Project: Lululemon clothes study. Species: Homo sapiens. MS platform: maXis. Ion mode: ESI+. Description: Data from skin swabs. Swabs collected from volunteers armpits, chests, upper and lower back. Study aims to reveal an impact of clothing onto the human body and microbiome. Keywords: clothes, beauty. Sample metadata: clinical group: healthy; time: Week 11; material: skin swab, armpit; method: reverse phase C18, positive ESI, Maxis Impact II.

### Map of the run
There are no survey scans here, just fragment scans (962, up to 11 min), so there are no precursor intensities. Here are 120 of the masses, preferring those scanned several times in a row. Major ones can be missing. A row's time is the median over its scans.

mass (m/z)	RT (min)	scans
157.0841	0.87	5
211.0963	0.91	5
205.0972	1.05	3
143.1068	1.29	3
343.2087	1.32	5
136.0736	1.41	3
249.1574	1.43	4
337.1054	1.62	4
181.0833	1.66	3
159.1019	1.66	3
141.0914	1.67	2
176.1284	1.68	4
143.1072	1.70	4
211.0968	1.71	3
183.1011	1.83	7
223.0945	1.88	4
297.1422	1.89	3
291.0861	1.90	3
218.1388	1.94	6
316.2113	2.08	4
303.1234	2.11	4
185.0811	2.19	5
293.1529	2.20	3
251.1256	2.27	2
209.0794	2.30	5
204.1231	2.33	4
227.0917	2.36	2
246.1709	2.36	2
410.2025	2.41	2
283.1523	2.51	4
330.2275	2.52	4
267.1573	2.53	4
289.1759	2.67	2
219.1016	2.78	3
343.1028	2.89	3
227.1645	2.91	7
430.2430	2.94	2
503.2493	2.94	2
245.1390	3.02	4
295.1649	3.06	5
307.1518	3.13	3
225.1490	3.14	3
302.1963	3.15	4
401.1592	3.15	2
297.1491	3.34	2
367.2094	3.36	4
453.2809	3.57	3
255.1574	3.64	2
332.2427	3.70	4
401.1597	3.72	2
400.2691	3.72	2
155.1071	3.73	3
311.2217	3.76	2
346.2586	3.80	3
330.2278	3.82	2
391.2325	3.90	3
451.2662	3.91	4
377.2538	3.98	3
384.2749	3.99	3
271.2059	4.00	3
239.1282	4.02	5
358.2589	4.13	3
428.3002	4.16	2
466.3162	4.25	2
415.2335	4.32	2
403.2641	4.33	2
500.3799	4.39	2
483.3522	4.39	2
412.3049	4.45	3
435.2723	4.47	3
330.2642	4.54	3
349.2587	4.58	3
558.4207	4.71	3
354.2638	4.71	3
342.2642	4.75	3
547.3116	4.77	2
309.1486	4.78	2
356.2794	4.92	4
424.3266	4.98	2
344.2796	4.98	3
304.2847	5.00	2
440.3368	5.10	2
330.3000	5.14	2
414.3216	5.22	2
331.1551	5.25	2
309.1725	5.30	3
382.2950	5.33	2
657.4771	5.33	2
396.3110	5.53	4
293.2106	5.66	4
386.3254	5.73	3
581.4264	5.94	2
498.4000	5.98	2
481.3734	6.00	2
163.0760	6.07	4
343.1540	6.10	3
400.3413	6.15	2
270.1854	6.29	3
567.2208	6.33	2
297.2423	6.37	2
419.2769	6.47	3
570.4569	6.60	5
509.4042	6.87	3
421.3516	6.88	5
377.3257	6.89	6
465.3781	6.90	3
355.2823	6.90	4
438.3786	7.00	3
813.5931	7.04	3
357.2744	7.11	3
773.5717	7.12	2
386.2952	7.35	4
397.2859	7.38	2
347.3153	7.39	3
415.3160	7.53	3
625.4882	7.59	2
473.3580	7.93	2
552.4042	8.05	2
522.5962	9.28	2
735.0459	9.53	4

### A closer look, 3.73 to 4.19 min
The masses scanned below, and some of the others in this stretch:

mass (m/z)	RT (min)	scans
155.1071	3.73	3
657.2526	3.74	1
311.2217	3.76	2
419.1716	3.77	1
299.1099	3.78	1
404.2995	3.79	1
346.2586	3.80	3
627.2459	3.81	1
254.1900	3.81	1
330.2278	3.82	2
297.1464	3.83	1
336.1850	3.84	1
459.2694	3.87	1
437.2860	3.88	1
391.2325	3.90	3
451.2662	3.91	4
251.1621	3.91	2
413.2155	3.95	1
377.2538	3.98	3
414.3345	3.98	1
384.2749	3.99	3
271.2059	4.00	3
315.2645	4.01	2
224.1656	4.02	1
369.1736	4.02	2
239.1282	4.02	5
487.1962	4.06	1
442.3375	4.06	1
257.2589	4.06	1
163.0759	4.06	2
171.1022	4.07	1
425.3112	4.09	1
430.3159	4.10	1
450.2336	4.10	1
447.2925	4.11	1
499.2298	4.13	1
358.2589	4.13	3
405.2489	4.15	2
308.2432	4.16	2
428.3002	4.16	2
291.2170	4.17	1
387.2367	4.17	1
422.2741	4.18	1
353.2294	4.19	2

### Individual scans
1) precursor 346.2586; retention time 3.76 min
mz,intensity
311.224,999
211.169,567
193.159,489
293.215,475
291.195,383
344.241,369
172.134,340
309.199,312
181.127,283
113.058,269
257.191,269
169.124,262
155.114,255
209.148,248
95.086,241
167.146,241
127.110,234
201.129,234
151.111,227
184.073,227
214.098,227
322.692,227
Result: Ion formula probably C18H36NO5+. A better scan would help confirm this.

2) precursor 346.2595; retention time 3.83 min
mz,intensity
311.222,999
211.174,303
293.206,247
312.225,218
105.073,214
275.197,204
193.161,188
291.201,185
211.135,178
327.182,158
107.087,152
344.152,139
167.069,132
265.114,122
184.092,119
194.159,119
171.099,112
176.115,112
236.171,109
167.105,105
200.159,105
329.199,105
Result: Ion formula probably C18H36NO5+. Much of the strong signal is not assigned to this ion.

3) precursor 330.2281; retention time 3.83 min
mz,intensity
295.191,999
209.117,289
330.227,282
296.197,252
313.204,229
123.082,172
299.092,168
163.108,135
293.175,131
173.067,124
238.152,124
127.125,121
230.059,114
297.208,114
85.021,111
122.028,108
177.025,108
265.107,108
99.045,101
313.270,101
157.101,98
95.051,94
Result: Ion formula probably C17H32NO5+. Estimated probability 0.54.
Peaks:
- m/z 99.045 C5H7O2+
- m/z 123.082 C8H11O+
- m/z 157.101 C12H13+
- m/z 295.191 C17H27O4+ (loss of H2O + NH3)
- m/z 313.204 C17H29O5+ (loss of NH3)
- m/z 330.227 precursor

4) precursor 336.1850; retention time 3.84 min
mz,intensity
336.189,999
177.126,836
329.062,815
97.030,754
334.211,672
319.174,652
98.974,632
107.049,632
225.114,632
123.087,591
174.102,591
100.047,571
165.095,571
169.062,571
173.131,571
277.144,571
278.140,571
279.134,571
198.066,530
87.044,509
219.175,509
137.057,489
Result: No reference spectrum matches. Formula: undetermined. Low-mass fragments fit 97.030 C5H5O2+, 87.044 C4H7O2+.

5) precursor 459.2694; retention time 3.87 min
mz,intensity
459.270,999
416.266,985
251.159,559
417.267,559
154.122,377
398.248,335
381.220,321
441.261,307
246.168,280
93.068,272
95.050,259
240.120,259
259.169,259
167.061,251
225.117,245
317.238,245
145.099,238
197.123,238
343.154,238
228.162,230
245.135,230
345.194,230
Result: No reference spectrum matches. Formula: undetermined. Losses from the precursor: H2O to 441.261, HNCO to 416.266, C6H6 to 381.220.

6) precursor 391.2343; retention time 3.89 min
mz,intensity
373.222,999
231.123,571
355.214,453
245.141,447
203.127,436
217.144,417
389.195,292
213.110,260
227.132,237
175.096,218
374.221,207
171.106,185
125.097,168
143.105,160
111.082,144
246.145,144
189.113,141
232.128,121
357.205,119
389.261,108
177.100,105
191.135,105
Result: Ion formula probably C19H35O8+.
Peaks:
- m/z 111.082 C7H11O+
- m/z 125.097 C8H13O+
- m/z 143.105 C8H15O2+
- m/z 175.096 C8H15O4+
- m/z 189.113 C9H17O4+
- m/z 203.127 C10H19O4+ (loss of C9H16O4)
- m/z 217.144 C11H21O4+ (loss of C8H14O4)
- m/z 231.123 C11H19O5+ (loss of C8H16O3)
- m/z 245.141 C12H21O5+ (loss of C7H14O3)
- m/z 355.214 C19H31O6+ (loss of 2 H2O)
- m/z 373.222 C19H33O7+ (loss of H2O)

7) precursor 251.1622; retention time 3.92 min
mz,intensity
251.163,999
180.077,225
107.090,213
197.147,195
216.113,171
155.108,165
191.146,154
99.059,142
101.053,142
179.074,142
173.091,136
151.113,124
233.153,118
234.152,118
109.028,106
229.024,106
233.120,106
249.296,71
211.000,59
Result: The ion is C15H23O3+. A better scan would help confirm this.

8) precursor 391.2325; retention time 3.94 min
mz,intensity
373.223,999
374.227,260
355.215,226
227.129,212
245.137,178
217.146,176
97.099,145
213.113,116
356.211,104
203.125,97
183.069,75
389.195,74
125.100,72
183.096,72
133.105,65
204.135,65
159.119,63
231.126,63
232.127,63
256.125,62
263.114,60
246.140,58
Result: Ion formula probably C19H35O8+.
Peaks:
- m/z 97.099 C7H13+
- m/z 213.113 C11H17O4+ (loss of C8H18O4)
- m/z 217.146 C11H21O4+ (loss of C8H14O4)
- m/z 227.129 C12H19O4+ (loss of C7H16O4)
- m/z 245.137 C12H21O5+ (loss of C7H14O3)
- m/z 263.114 C11H19O7+ (loss of C8H16O)
- m/z 355.215 C19H31O6+ (loss of 2 H2O)
- m/z 373.223 C19H33O7+ (loss of H2O)

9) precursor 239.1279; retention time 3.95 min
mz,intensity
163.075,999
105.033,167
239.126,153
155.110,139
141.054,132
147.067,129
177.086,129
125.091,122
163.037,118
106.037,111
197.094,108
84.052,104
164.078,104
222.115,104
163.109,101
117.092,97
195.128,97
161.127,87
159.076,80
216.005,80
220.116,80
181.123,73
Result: Ion formula probably C13H19O4+. Estimated probability 0.68.
Ranked candidates for C13H18O4 [M+H]+:
- 1-(2-hydroxypropoxy)propan-2-yl benzoate, CC(O)COCC(C)OC(=O)c1ccccc1 (0.38)
- 1-(1-hydroxypropan-2-yloxy)propan-2-yl benzoate, CC(CO)OCC(C)OC(=O)c1ccccc1 (0.03)
- something else (0.59)
Peaks:
- m/z 105.033 C7H5O+ (loss of C6H14O3)
- m/z 117.092 C6H13O2+ (loss of C7H6O2)
- m/z 141.054 C7H9O3+ (loss of C6H10O)
- m/z 163.075 C10H11O2+ (loss of C3H8O2)
- m/z 181.123 C11H17O2+ (loss of C2H2O2)
- m/z 239.126 precursor

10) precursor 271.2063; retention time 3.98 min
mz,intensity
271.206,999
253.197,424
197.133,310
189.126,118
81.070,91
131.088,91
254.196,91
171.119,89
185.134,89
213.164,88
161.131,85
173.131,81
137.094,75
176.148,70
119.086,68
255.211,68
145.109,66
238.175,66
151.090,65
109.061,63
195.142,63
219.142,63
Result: The ion is C19H27O+.

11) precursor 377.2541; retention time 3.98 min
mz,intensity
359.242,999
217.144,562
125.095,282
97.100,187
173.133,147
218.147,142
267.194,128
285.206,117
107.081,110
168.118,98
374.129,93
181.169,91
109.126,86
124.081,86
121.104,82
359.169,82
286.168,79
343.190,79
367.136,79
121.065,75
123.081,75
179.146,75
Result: Ion formula probably C19H37O7+.
Peaks:
- m/z 97.100 C7H13+
- m/z 121.065 C8H9O+
- m/z 123.081 C8H11O+
- m/z 125.095 C8H13O+
- m/z 173.133 C13H17+
- m/z 217.144 C11H21O4+ (loss of C8H16O3)
- m/z 267.194 C16H27O3+
- m/z 285.206 C16H29O4+ (loss of C3H8O3)
- m/z 359.242 C19H35O6+ (loss of H2O)

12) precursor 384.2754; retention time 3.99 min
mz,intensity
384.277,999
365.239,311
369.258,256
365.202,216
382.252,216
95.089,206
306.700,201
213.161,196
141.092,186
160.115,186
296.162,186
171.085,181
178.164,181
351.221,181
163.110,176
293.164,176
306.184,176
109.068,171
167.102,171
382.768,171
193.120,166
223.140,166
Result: Ion formula probably C21H38NO5+. A better scan would help confirm this. Much of the strong signal is not assigned to this ion.

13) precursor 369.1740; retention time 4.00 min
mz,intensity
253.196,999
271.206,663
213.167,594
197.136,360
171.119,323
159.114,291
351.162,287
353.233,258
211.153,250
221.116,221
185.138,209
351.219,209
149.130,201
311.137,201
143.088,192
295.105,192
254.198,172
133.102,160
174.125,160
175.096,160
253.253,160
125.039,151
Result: Likely formula C19H28O5S ([M+H]+, ion C19H29O5S+). Estimated probability 0.86. Likely class: Steroids and steroid derivatives.
Ranked candidates for C19H28O5S [M+H]+:
- dehydroepiandrosterone sulfate, CC12CCC3C(CC=C4CC(OS(=O)(=O)O)CCC43C)C1CCC2=O (0.24)
- CC1CC2C(CC=C3CC(OS(=O)(=O)O)CCC32C)C2CCC(=O)C12 (0.12)
- CC12CCC3C(CC=C4CC(OSOOO)CCC43C)C1CCC2=O (0.05)
- something else (0.59)
Peaks:
- m/z 133.102 C10H13+
- m/z 143.088 C8H15S+
- m/z 175.096 C8H15O4+ (loss of C11H14OS)
- m/z 185.138 C11H21S+ (loss of C8H8O5)
- m/z 197.136 C12H21S+ (loss of C7H8O5)
- m/z 211.153 C13H23S+ (loss of C6H6O5)
- m/z 213.167 C13H25S+ (loss of C6H4O5)
- m/z 221.116 C13H17O3+ (loss of C6H12O2S)
- m/z 253.196 C16H29S+ (loss of C3O5)
- m/z 271.206 C19H27O+ (loss of H2O4S)
- m/z 351.162 C19H27O4S+ (loss of H2O)

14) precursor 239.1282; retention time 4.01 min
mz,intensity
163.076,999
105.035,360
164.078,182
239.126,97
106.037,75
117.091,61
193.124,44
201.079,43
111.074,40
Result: Likely formula C13H18O4 ([M+H]+, ion C13H19O4+). Estimated probability 0.93. Likely class: Benzene and substituted derivatives. A better scan would help confirm this.
Ranked candidates for C13H18O4 [M+H]+:
- 1-(2-hydroxypropoxy)propan-2-yl benzoate, CC(O)COCC(C)OC(=O)c1ccccc1 (0.17)
- 1-(1-hydroxypropan-2-yloxy)propan-2-yl benzoate, CC(CO)OCC(C)OC(=O)c1ccccc1 (0.08)
- 2-(2-hydroxypropoxy)propyl benzoate, CC(O)COC(C)COC(=O)c1ccccc1 (0.08)
- 3-(3-hydroxypropoxy)propyl benzoate, O=C(OCCCOCCCO)c1ccccc1 (0.05)
- 2-(1-hydroxypropan-2-yloxy)propyl benzoate, CC(CO)OC(C)COC(=O)c1ccccc1 (0.04)
- something else (0.58)
Peaks:
- m/z 105.035 C7H5O+ (loss of C6H14O3)
- m/z 117.091 C6H13O2+ (loss of C7H6O2)
- m/z 163.076 C10H11O2+ (loss of C3H8O2)
- m/z 193.124 C12H17O2+ (loss of CH2O2)
- m/z 239.126 precursor

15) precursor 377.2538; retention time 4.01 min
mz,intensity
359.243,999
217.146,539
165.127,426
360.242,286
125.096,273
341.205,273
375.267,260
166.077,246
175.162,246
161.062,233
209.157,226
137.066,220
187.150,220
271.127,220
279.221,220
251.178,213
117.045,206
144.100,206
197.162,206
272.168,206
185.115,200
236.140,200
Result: The ion is C19H37O7+. A better scan would help confirm this. Much of the strong signal is not assigned to this ion.

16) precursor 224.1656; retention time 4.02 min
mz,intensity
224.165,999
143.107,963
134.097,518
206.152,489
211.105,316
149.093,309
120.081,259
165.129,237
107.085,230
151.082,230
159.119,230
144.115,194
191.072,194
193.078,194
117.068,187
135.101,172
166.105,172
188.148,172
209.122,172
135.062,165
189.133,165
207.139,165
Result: Ion formula probably C13H22NO2+. Estimated probability 0.66.
Ranked candidates for C13H18O2 [M+NH4]+:
- CC1=CCC2(O1)C(C)=CC(=O)CC2(C)C (0.23)
- something else (0.77)
Peaks:
- m/z 107.085 C8H11+ (loss of C5H11NO2)
- m/z 117.068 C9H9+
- m/z 120.081 C8H10N+ (loss of C5H12O2)
- m/z 134.097 C9H12N+ (loss of C4H10O2)
- m/z 143.107 C8H15O2+ (loss of C5H7N)
- m/z 165.129 C11H17O+ (loss of C2H5NO)
- m/z 206.152 C13H20NO+ (loss of H2O)
- m/z 207.139 C13H19O2+ (loss of NH3)
- m/z 224.165 precursor

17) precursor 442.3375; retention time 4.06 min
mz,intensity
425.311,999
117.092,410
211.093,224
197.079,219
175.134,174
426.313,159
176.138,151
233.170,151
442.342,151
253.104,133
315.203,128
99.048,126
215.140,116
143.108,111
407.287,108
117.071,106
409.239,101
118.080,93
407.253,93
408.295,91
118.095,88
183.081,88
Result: Ion formula probably C21H48NO8+. This ion alone may not settle the call. Estimated probability 0.81.
Peaks:
- m/z 117.071 C9H9+
- m/z 117.092 C6H13O2+
- m/z 143.108 C8H15O2+
- m/z 175.134 C9H19O3+
- m/z 197.079 C10H13O4+
- m/z 408.295 C20H42NO7+
- m/z 425.311 C21H45O8+ (loss of NH3)
- m/z 442.342 precursor

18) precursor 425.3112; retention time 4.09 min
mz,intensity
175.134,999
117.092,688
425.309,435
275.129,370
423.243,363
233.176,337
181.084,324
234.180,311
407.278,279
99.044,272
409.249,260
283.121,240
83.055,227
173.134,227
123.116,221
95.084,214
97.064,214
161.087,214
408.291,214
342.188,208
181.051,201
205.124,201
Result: Likely PPG (7), CC(O)COC(C)COC(C)COC(C)COC(C)COC(C)COC(C)CO (C21H44O8, [M+H]+).

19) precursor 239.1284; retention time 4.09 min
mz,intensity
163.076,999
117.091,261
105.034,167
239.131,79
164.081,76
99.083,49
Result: Likely formula C13H18O4 ([M+H]+, ion C13H19O4+). Estimated probability 0.96. Likely class: Benzene and substituted derivatives.
Peaks:
- m/z 105.034 C7H5O+ (loss of C6H14O3)
- m/z 117.091 C6H13O2+ (loss of C7H6O2)
- m/z 163.076 C10H11O2+ (loss of C3H8O2)
- m/z 239.131 precursor

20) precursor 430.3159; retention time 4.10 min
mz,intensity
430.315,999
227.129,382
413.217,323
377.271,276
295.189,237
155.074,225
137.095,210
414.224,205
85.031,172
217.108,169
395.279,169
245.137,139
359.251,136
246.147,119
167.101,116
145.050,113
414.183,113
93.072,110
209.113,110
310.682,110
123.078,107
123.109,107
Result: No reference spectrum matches. Formula: undetermined. Losses from the precursor: H2O + NH3 to 395.279. Low-mass fragments fit 93.072 C7H9+.

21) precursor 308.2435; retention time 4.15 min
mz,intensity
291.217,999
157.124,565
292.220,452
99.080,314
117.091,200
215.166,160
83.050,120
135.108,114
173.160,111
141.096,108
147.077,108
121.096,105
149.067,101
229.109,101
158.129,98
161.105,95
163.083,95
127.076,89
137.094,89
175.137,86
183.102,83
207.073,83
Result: Likely formula C15H30O5 ([M+NH4]+, ion C15H34NO5+). A better scan would help confirm this. Estimated probability 0.85.
Ranked candidates for C15H30O5 [M+NH4]+:
- C=CCOCC(C)OCC(C)OCC(C)OCC(C)O (0.13)
- something else (0.87)
Peaks:
- m/z 83.050 C5H7O+
- m/z 99.080 C6H11O+
- m/z 117.091 C6H13O2+ (loss of C9H21NO3)
- m/z 127.076 C7H11O2+
- m/z 137.094 C9H13O+
- m/z 157.124 C9H17O2+
- m/z 215.166 C12H23O3+
- m/z 291.217 C15H31O5+ (loss of NH3)

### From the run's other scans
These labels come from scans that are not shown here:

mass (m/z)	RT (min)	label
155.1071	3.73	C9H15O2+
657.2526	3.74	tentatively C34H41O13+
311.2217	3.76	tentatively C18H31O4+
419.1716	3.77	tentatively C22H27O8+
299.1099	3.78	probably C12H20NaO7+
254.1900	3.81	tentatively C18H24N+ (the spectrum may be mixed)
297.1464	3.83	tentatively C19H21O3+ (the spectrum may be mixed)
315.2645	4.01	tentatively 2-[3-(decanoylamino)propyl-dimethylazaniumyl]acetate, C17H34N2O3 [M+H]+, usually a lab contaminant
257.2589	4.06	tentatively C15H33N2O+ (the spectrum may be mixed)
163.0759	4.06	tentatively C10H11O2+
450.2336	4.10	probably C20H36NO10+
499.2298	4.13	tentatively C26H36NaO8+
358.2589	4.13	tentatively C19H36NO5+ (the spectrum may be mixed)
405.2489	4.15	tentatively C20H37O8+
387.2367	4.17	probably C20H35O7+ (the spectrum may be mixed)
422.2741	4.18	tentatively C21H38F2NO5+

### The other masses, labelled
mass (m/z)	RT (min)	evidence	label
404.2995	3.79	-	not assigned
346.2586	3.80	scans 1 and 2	tentatively C18H36NO5+
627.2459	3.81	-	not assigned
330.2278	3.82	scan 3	tentatively C17H32NO5+
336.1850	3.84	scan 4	not assigned
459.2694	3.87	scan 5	not assigned
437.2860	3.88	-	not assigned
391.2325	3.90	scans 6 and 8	tentatively C19H35O8+
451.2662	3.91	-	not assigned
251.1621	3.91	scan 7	probably C15H23O3+
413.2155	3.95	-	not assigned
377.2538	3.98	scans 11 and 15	tentatively C19H37O7+
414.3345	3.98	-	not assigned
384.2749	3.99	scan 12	tentatively C21H38NO5+ (the spectrum may be mixed)
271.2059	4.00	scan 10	probably C19H27O+
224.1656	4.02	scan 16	tentatively C13H22NO2+
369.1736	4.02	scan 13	probably C19H28O5S [M+H]+
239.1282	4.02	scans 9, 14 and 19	probably C13H18O4 [M+H]+
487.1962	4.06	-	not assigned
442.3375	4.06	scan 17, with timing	probably [M+NH4]+ of the molecule that gives 425.3112 (likely PPG (7)), usually a lab contaminant
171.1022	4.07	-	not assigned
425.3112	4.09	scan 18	likely PPG (7), C21H44O8 [M+H]+, usually a lab contaminant
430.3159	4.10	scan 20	not assigned
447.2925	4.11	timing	probably [M+Na]+ of the molecule that gives 425.3112 (likely PPG (7)), usually a lab contaminant
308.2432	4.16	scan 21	probably C15H30O5 [M+NH4]+
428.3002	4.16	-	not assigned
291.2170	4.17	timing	probably [M+H]+ of the molecule that gives 308.2432 (C15H30O5)
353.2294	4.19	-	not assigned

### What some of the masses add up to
- At 4.09 min, 3 masses probably come from one molecule, likely PPG (7) (C21H44O8), usually a lab contaminant: 425.3112 [M+H]+, 447.2925 [M+Na]+ and 442.3375 [M+NH4]+.
- At 4.16 min, 2 masses probably come from one molecule, C15H30O5: 308.2432 [M+NH4]+ and 291.2170 [M+H]+.